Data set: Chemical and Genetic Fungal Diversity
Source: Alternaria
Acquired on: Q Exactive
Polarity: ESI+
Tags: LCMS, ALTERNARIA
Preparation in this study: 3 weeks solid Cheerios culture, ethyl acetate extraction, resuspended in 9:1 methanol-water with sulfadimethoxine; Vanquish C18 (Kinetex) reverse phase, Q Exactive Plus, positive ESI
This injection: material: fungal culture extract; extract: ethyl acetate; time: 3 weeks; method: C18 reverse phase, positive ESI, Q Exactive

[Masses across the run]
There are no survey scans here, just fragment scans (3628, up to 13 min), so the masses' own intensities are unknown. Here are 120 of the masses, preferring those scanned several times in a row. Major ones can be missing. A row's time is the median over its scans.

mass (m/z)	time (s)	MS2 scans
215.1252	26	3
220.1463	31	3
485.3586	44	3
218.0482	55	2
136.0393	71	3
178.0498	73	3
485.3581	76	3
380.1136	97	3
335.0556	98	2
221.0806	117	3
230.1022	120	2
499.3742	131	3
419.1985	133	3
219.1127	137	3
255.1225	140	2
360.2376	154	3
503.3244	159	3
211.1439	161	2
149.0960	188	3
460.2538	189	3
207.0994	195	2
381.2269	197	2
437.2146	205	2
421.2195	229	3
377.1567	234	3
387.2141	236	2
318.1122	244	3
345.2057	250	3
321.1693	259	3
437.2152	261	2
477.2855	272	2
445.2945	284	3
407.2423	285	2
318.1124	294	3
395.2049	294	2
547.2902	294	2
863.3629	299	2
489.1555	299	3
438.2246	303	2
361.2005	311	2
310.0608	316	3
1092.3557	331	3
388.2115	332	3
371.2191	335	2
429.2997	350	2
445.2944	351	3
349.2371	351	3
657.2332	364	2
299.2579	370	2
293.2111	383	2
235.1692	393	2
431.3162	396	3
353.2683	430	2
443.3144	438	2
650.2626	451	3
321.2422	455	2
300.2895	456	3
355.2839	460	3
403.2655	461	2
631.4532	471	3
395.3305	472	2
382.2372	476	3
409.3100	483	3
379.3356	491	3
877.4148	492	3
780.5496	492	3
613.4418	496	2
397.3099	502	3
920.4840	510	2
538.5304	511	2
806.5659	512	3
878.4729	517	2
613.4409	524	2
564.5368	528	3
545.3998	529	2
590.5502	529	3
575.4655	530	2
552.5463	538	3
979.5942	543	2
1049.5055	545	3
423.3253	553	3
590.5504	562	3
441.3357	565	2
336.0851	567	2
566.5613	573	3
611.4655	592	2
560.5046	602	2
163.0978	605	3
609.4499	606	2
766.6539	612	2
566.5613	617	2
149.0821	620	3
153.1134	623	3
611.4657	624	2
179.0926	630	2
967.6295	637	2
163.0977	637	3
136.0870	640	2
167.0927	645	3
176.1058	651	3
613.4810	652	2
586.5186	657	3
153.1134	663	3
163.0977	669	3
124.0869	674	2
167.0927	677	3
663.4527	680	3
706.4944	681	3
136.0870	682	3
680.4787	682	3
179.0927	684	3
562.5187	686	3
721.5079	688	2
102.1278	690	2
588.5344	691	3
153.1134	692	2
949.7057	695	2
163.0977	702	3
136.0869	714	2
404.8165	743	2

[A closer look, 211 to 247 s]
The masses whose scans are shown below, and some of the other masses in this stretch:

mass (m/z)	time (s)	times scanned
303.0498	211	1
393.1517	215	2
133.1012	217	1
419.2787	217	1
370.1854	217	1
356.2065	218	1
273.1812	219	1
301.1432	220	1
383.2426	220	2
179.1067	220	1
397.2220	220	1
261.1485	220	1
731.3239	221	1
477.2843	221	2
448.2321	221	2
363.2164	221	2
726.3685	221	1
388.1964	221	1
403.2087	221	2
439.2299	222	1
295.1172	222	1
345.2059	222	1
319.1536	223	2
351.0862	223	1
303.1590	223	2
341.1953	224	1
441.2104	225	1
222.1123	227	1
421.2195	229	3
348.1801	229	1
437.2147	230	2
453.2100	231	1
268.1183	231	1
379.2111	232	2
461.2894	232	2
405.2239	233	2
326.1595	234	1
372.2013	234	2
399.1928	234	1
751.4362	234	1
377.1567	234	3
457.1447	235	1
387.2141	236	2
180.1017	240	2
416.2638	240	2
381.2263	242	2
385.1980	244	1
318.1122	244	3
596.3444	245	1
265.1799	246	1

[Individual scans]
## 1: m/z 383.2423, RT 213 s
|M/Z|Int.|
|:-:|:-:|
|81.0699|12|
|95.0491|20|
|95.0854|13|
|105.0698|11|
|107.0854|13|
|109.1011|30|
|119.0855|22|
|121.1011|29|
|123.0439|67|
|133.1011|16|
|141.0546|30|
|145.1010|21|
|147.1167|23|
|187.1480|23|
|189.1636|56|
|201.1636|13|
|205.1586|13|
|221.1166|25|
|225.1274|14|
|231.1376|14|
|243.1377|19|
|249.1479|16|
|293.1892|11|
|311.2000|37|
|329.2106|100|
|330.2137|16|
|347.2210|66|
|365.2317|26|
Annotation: Composition C21H35O6+; not identified further. Confidence 1.00. Likely class: Prenol lipids.
Assigned peaks:
81.0699 C6H9+
95.0491 C6H7O+
95.0854 C7H11+
105.0698 C8H9+
107.0854 C8H11+
109.1011 C8H13+
119.0855 C9H11+
123.0439 C7H7O2+
133.1011 C10H13+
141.0546 C7H9O3+
145.1010 C11H13+
147.1167 C11H15+
187.1480 C14H19+
189.1636 C14H21+
201.1636 C15H21+
205.1586 C14H21O+
221.1166 C13H17O3+
249.1479 C15H21O3+
293.1892 C21H25O+
311.2000 C21H27O2+
329.2106 C21H29O3+ loss of 3 H2O
347.2210 C21H31O4+ loss of 2 H2O
365.2317 C21H33O5+ loss of H2O

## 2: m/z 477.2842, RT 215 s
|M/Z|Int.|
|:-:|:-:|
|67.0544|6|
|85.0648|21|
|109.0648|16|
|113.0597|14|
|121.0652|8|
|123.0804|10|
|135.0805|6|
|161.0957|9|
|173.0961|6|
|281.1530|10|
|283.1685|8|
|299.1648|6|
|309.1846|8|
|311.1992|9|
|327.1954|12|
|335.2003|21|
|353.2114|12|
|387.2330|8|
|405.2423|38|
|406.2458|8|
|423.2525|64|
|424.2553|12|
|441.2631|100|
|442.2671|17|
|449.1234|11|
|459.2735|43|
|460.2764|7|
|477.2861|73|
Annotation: Composition C27H41O7+; not identified further. Confidence 1.00.
Assigned peaks:
67.0544 C5H7+
85.0648 C5H9O+
109.0648 C7H9O+
113.0597 C6H9O2+
121.0652 C8H9O+
123.0804 C8H11O+
135.0805 C9H11O+
161.0957 C11H13O+
173.0961 C12H13O+
283.1685 C19H23O2+
299.1648 C19H23O3+
327.1954 C21H27O3+
387.2330 C27H31O2+
405.2423 C27H33O3+
423.2525 C27H35O4+ loss of 3 H2O
441.2631 C27H37O5+ loss of 2 H2O
459.2735 C27H39O6+ loss of H2O
477.2861 precursor

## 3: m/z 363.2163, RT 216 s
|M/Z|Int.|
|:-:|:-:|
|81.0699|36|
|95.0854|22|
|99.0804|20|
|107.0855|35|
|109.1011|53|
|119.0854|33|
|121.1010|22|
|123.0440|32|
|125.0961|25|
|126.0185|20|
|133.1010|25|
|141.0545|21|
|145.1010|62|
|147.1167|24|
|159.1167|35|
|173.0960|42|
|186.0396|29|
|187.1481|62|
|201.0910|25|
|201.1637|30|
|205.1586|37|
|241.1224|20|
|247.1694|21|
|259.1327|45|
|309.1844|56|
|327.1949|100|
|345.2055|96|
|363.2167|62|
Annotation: Composition C21H31O5+; not identified further. Confidence 1.00.
Assigned peaks:
81.0699 C6H9+
95.0854 C7H11+
99.0804 C6H11O+
107.0855 C8H11+
109.1011 C8H13+
119.0854 C9H11+
123.0440 C7H7O2+
125.0961 C8H13O+
133.1010 C10H13+
141.0545 C7H9O3+
145.1010 C11H13+
147.1167 C11H15+
159.1167 C12H15+
173.0960 C12H13O+
187.1481 C14H19+
201.0910 C13H13O2+
201.1637 C15H21+
205.1586 C14H21O+
247.1694 C16H23O2+
259.1327 C16H19O3+
309.1844 C21H25O2+ loss of 3 H2O
327.1949 C21H27O3+ loss of 2 H2O
345.2055 C21H29O4+ loss of H2O
363.2167 precursor

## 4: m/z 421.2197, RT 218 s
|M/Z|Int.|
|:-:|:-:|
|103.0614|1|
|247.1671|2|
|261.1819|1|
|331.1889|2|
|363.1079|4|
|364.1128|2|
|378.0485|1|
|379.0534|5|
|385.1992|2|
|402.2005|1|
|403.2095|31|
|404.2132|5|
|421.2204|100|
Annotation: Likely formula C21H34O7 ([M+Na]+, ion C21H34NaO7+). Confidence 0.95.
Assigned peaks:
247.1671 C14H24NaO2+
331.1889 C18H28NaO4+ loss of C3H6O3
403.2095 C21H32NaO6+ loss of H2O
421.2204 precursor

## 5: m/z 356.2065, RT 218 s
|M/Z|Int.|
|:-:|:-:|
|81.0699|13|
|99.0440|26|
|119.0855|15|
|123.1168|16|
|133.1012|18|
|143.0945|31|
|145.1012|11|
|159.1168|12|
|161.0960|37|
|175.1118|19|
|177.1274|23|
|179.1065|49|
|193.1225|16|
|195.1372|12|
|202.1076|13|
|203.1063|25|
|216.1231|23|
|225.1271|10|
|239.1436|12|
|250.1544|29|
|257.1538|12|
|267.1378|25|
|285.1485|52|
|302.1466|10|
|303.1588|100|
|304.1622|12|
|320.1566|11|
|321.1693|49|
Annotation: Composition C18H30NO6+; not identified further. Confidence 1.00.
Assigned peaks:
81.0699 C6H9+
99.0440 C5H7O2+
119.0855 C9H11+
123.1168 C9H15+
133.1012 C10H13+
145.1012 C11H13+
159.1168 C12H15+
161.0960 C11H13O+
175.1118 C12H15O+
177.1274 C12H17O+
179.1065 C11H15O2+
193.1225 C12H17O2+
195.1372 C12H19O2+
202.1076 C9H16NO4+
216.1231 C10H18NO4+
225.1271 C16H17O+
239.1436 C17H19O+
257.1538 C17H21O2+
267.1378 C18H19O2+
285.1485 C18H21O3+
303.1588 C18H23O4+ loss of 2 H2O + NH3
321.1693 C18H25O5+ loss of H2O + NH3

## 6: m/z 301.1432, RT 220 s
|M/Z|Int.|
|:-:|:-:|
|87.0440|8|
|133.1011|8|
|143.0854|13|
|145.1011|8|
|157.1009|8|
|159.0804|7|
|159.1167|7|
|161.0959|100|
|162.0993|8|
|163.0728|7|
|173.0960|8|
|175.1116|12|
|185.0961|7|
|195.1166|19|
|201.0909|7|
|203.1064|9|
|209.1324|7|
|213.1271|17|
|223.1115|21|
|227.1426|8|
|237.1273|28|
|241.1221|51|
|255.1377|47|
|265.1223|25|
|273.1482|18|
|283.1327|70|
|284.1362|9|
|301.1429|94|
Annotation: Composition C18H21O4+; not identified further. Confidence 1.00.
Assigned peaks:
87.0440 C4H7O2+
133.1011 C10H13+
143.0854 C11H11+
145.1011 C11H13+
157.1009 C12H13+
159.0804 C11H11O+
159.1167 C12H15+
161.0959 C11H13O+
173.0960 C12H13O+
175.1116 C12H15O+
185.0961 C13H13O+
195.1166 C15H15+
201.0909 C13H13O2+
203.1064 C13H15O2+ loss of C5H6O2
209.1324 C16H17+ loss of C2H4O4
213.1271 C15H17O+ loss of C3H4O3
223.1115 C16H15O+ loss of C2H6O3
227.1426 C16H19O+ loss of C2H2O3
237.1273 C17H17O+ loss of CH2O2 + H2O
241.1221 C16H17O2+ loss of C2H4O2
255.1377 C17H19O2+ loss of CH2O2
265.1223 C18H17O2+ loss of 2 H2O
273.1482 C17H21O3+ loss of CO
283.1327 C18H19O3+ loss of H2O
301.1429 precursor

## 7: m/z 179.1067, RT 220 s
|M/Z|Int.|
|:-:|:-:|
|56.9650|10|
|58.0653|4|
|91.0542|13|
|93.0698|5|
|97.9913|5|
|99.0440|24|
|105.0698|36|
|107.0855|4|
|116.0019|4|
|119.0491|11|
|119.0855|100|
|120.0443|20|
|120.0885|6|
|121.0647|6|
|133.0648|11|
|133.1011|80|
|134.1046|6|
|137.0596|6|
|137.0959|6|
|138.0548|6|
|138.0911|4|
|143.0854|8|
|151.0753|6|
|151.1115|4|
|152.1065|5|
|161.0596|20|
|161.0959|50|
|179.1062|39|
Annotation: Composition C11H15O2+; not identified further. May be an in-source fragment. Confidence 1.00.
Assigned peaks:
91.0542 C7H7+ loss of C4H8O2
93.0698 C7H9+ loss of C4H6O2
99.0440 C5H7O2+ loss of C6H8
105.0698 C8H9+ loss of C3H6O2
119.0491 C8H7O+ loss of C3H8O
119.0855 C9H11+ loss of C2H4O2
121.0647 C8H9O+ loss of C3H6O
133.0648 C9H9O+ loss of C2H6O
133.1011 C10H13+ loss of CH2O2
137.0596 C8H9O2+ loss of C3H6
137.0959 C9H13O+ loss of C2H2O
143.0854 C11H11+ loss of 2 H2O
151.0753 C9H11O2+ loss of C2H4
161.0959 C11H13O+ loss of H2O
179.1062 precursor

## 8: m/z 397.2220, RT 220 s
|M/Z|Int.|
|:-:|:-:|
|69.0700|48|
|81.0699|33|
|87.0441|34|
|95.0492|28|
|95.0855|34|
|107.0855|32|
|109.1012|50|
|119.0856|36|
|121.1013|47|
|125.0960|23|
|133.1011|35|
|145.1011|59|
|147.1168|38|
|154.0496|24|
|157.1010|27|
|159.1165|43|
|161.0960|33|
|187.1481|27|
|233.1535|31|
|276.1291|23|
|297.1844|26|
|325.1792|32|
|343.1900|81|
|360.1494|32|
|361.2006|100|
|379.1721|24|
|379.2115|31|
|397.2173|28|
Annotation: Formula only (level 4): ion C21H33O7+; adduct uncertain.
Assigned peaks:
69.0700 C5H9+
81.0699 C6H9+
87.0441 C4H7O2+
95.0492 C6H7O+
95.0855 C7H11+
107.0855 C8H11+
109.1012 C8H13+
119.0856 C9H11+
125.0960 C8H13O+
133.1011 C10H13+
145.1011 C11H13+
147.1168 C11H15+
157.1010 C12H13+
159.1165 C12H15+
161.0960 C11H13O+
187.1481 C14H19+
233.1535 C15H21O2+
297.1844 C20H25O2+
325.1792 C21H25O3+
343.1900 C21H27O4+ loss of 3 H2O
361.2006 C21H29O5+ loss of 2 H2O
379.2115 C21H31O6+ loss of H2O
397.2173 precursor

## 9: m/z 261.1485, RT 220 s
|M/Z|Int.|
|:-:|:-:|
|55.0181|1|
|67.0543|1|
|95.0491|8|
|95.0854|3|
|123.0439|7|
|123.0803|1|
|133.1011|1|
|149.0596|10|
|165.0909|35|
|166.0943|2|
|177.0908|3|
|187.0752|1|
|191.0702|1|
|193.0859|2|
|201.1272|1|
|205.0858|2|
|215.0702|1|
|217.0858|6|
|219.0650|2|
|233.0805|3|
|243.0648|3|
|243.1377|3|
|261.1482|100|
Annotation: Composition C16H21O3+; not identified further. Confidence 0.99.
Assigned peaks:
95.0491 C6H7O+
95.0854 C7H11+
123.0439 C7H7O2+
149.0596 C9H9O2+
165.0909 C10H13O2+ loss of C6H8O
177.0908 C11H13O2+ loss of C5H8O
191.0702 C11H11O3+ loss of C5H10
193.0859 C11H13O3+ loss of C5H8
201.1272 C14H17O+ loss of C2H4O2
205.0858 C12H13O3+ loss of C4H8
217.0858 C13H13O3+ loss of C3H8
243.1377 C16H19O2+ loss of H2O
261.1482 precursor

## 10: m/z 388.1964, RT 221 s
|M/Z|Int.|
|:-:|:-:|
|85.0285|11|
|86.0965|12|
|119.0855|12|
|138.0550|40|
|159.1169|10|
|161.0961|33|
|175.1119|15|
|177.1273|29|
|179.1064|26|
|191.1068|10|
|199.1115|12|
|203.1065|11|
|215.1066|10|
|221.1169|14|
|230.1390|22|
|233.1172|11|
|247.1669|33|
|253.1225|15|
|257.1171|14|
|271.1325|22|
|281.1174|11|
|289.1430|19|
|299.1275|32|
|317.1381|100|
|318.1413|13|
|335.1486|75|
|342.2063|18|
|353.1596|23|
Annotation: Composition C18H30NO8+; not identified further. Confidence 0.99.
Assigned peaks:
85.0285 C4H5O2+
119.0855 C9H11+
159.1169 C12H15+
161.0961 C11H13O+
175.1119 C12H15O+
177.1273 C12H17O+
179.1064 C11H15O2+
191.1068 C12H15O2+
199.1115 C14H15O+
203.1065 C13H15O2+
221.1169 C13H17O3+
230.1390 C11H20NO4+
253.1225 C17H17O2+
257.1171 C16H17O3+
271.1325 C17H19O3+
289.1430 C17H21O4+
299.1275 C18H19O4+
317.1381 C18H21O5+
335.1486 C18H23O6+ loss of 2 H2O + NH3
353.1596 C18H25O7+ loss of H2O + NH3

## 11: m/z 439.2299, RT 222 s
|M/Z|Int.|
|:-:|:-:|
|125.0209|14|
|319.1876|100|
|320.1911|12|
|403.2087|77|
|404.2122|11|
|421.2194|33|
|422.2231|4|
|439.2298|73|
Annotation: Likely formula C21H36O8 ([M+Na]+, ion C21H36NaO8+). Confidence 0.95.
Assigned peaks:
125.0209 C4H6NaO3+
319.1876 C17H28NaO4+
421.2194 C21H34NaO7+ loss of H2O
439.2298 precursor
Ranked candidates for C21H36O8 [M+Na]+:
CC1CC2(CO2)C(O)C(C)C(O)C(C)C(=O)OC(C(C)O)C(C)C(O)C(C)C1=O (0.12)
CCC1OC(=O)C(C)C(O)C(C)C(=O)C(C)(O)CC(C)C(=O)C(C)C(O)C1(C)O (in silico) (0.04)
not listed (0.84)

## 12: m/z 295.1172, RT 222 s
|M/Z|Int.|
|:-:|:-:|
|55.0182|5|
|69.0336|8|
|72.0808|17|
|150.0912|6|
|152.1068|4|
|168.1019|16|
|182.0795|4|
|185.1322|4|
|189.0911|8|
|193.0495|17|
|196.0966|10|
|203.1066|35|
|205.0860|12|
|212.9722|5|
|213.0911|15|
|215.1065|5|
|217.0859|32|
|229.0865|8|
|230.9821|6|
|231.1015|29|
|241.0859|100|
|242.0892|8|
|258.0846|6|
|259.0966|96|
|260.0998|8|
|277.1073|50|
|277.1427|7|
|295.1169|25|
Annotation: Likely formula C15H18O6 ([M+H]+, ion C15H19O6+). Confidence 0.97.
Assigned peaks:
55.0182 C3H3O+
69.0336 C4H5O+
189.0911 C12H13O2+
193.0495 C10H9O4+
203.1066 C13H15O2+ loss of C2H4O4
205.0860 C12H13O3+ loss of C3H6O3
213.0911 C14H13O2+
215.1065 C14H15O2+ loss of CH4O4
217.0859 C13H13O3+ loss of C2H6O3
229.0865 C14H13O3+
231.1015 C14H15O3+ loss of CH2O2 + H2O
241.0859 C15H13O3+ loss of 3 H2O
259.0966 C15H15O4+ loss of 2 H2O
277.1073 C15H17O5+ loss of H2O
295.1169 precursor
Ranked candidates for C15H18O6 [M+H]+:
COc1cc(O)c2c(c1)C1CC(O)C(O)CC1(C)OC2=O (0.29)
Scytalol A, COc1cc(O)c2c(c1)C(O)C1CC(C)(O)OCC1C2=O (0.03)
not listed (0.68)

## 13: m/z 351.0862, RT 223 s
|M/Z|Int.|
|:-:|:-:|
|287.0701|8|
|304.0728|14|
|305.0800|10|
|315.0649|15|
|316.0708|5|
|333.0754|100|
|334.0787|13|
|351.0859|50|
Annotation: Likely formula C20H14O6 ([M+H]+, ion C20H15O6+). Confidence 0.88.
Assigned peaks:
287.0701 C19H11O3+ loss of CH2O2 + H2O
304.0728 C19H12O4+•
305.0800 C19H13O4+ loss of CH2O2
315.0649 C20H11O4+ loss of 2 H2O
333.0754 C20H13O5+ loss of H2O
351.0859 precursor
Ranked candidates for C20H14O6 [M+H]+:
4,7,8,9,10-pentahydroxy-8,9-dihydro-7H-perylen-3-one, O=C1C=Cc2c3ccc(O)c4c3c(c3ccc(O)c1c23)C(O)C(O)C4O (0.23)
Stemphyltoxin II, O=C1CCC2(O)c3c(ccc(O)c31)-c1ccc(O)c3c1C2C1OC1C3=O (0.20)
Alteichin, O=C1CC(O)C2c3c(ccc(O)c31)-c1ccc(O)c3c1C2(O)C=CC3=O (0.16)
not listed (0.41)

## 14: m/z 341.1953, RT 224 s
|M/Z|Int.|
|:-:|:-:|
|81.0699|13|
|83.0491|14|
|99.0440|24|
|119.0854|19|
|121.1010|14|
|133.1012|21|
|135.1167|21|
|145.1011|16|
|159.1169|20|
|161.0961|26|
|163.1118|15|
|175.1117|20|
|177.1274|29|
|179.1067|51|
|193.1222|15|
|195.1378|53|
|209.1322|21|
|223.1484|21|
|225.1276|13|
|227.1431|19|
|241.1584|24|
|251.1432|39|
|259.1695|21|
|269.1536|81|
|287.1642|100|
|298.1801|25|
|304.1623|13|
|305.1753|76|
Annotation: Composition C18H29O6+; not identified further. Confidence 0.99.
Assigned peaks:
81.0699 C6H9+
83.0491 C5H7O+
99.0440 C5H7O2+
119.0854 C9H11+
133.1012 C10H13+
135.1167 C10H15+
145.1011 C11H13+
159.1169 C12H15+
161.0961 C11H13O+
163.1118 C11H15O+
175.1117 C12H15O+
177.1274 C12H17O+
179.1067 C11H15O2+
193.1222 C12H17O2+
195.1378 C12H19O2+
209.1322 C16H17+
223.1484 C17H19+
225.1276 C16H17O+
227.1431 C16H19O+
241.1584 C17H21O+
251.1432 C18H19O+
259.1695 C17H23O2+
269.1536 C18H21O2+
287.1642 C18H23O3+ loss of 3 H2O
305.1753 C18H25O4+ loss of 2 H2O

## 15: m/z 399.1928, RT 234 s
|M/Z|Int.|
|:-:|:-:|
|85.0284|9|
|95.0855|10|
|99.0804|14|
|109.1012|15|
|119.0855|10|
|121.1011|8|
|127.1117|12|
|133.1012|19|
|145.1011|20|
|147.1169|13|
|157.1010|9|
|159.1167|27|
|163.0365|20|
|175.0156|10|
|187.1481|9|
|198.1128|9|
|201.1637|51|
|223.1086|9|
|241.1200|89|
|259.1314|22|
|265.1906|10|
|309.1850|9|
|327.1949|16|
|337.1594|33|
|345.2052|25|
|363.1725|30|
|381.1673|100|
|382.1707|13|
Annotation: Neutral losses: 2 H2O to 363.1725. Small ions: 159.1167 C12H15+, 157.1010 C12H13+, 147.1169 C11H15+, 145.1011 C11H13+, 133.1012 C10H13+, 127.1117 C8H15O+, 119.0855 C9H11+, 109.1012 C8H13+, 99.0804 C6H11O+, 95.0855 C7H11+, 85.0284 C4H5O2+.

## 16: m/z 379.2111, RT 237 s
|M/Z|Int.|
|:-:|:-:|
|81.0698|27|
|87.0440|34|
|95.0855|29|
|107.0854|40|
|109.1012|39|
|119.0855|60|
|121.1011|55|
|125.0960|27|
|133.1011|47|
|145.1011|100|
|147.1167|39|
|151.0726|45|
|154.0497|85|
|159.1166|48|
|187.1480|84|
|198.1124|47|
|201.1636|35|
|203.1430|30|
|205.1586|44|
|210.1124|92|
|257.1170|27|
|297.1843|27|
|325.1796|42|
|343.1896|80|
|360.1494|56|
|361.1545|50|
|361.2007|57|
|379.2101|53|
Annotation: Likely formula C21H30O6 ([M+H]+, ion C21H31O6+). Confidence 0.82.
Assigned peaks:
81.0698 C6H9+
87.0440 C4H7O2+
95.0855 C7H11+
107.0854 C8H11+
109.1012 C8H13+
119.0855 C9H11+
125.0960 C8H13O+
133.1011 C10H13+
145.1011 C11H13+
147.1167 C11H15+
159.1166 C12H15+
187.1480 C14H19+
201.1636 C15H21+
203.1430 C14H19O+
205.1586 C14H21O+
297.1843 C20H25O2+
325.1796 C21H25O3+ loss of 3 H2O
343.1896 C21H27O4+ loss of 2 H2O
361.2007 C21H29O5+ loss of H2O
379.2101 precursor

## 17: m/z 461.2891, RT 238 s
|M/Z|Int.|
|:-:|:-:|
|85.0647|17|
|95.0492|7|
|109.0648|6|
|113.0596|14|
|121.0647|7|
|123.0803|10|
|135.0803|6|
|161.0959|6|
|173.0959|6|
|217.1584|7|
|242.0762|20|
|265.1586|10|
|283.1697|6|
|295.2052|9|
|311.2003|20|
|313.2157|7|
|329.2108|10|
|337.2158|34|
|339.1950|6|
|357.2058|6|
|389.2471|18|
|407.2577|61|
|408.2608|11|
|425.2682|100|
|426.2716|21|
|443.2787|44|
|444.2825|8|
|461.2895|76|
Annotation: Likely formula C27H40O6 ([M+H]+, ion C27H41O6+). Confidence 0.79. Likely class: Steroids and steroid derivatives.
Assigned peaks:
85.0647 C5H9O+
95.0492 C6H7O+
109.0648 C7H9O+
113.0596 C6H9O2+
121.0647 C8H9O+
123.0803 C8H11O+
135.0803 C9H11O+
161.0959 C11H13O+
173.0959 C12H13O+
217.1584 C15H21O+
283.1697 C19H23O2+
295.2052 C21H27O+
311.2003 C21H27O2+
313.2157 C21H29O2+
329.2108 C21H29O3+
357.2058 C22H29O4+
389.2471 C27H33O2+
407.2577 C27H35O3+ loss of 3 H2O
425.2682 C27H37O4+ loss of 2 H2O
443.2787 C27H39O5+ loss of H2O
461.2895 precursor

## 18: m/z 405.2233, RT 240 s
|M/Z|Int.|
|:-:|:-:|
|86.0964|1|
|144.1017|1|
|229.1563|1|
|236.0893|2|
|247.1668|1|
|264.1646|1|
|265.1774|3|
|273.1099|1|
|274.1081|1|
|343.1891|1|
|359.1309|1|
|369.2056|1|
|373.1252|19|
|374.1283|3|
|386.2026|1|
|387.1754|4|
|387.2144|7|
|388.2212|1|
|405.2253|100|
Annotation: Likely formula C21H34O6 ([M+Na]+, ion C21H34NaO6+).

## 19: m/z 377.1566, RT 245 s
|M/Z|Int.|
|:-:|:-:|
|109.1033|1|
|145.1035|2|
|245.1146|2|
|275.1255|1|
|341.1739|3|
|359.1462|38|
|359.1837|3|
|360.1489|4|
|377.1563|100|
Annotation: Likely formula C18H26O7 ([M+Na]+, ion C18H26NaO7+). This scan alone may not settle the call. Confidence 0.89.
Assigned peaks:
245.1146 C13H18NaO3+
359.1462 C18H24NaO6+ loss of H2O
377.1563 precursor

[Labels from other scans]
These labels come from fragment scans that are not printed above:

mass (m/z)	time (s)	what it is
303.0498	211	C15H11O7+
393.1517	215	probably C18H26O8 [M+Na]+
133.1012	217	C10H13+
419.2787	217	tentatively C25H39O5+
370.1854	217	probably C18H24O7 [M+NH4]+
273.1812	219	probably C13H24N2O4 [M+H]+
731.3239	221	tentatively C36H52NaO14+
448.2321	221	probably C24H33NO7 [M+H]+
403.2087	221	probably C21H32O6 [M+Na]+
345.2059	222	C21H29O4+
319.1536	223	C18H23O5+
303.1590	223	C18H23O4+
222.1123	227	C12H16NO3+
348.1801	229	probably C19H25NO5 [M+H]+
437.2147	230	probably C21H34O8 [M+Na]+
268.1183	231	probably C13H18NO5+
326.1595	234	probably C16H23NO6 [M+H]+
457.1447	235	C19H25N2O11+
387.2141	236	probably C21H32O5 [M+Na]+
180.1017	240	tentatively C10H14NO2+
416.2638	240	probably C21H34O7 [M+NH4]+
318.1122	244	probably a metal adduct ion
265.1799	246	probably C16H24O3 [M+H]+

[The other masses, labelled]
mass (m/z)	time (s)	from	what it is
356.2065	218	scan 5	C18H30NO6+
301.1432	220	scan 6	C18H21O4+
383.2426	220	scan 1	C21H35O6+
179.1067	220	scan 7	C11H15O2+
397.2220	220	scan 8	C21H33O7+
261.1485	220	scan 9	C16H21O3+
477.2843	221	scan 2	C27H41O7+
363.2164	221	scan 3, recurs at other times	C21H31O5+ (perhaps background, or a peak's tail)
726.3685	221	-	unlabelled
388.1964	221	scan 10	C18H30NO8+
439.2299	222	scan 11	probably C21H36O8 [M+Na]+
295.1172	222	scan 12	probably C15H18O6 [M+H]+
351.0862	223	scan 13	probably C20H14O6 [M+H]+
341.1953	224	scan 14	C18H29O6+
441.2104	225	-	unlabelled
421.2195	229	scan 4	probably C21H34O7 [M+Na]+
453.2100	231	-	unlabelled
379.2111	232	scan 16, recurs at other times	probably C21H30O6 [M+H]+ (perhaps background, or a peak's tail)
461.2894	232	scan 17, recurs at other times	probably C27H40O6 [M+H]+ (perhaps background, or a peak's tail)
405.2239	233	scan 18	probably C21H34O6 [M+Na]+
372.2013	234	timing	probably [M+NH4]+ of the molecule that gives 377.1567 (C18H26O7)
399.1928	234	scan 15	unlabelled
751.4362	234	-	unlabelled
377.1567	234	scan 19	probably C18H26O7 [M+Na]+
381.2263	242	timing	probably [M+H-H2O]+ of the molecule that gives 416.2638 (C21H34O7)
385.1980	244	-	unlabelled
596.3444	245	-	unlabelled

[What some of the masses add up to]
- At 234 s, 2 masses probably come from one molecule, C18H26O7: 377.1567 [M+Na]+ and 372.2013 [M+NH4]+.
- At 240 s, 2 masses probably come from one molecule, C21H34O7: 416.2638 [M+NH4]+ and 381.2263 [M+H-H2O]+.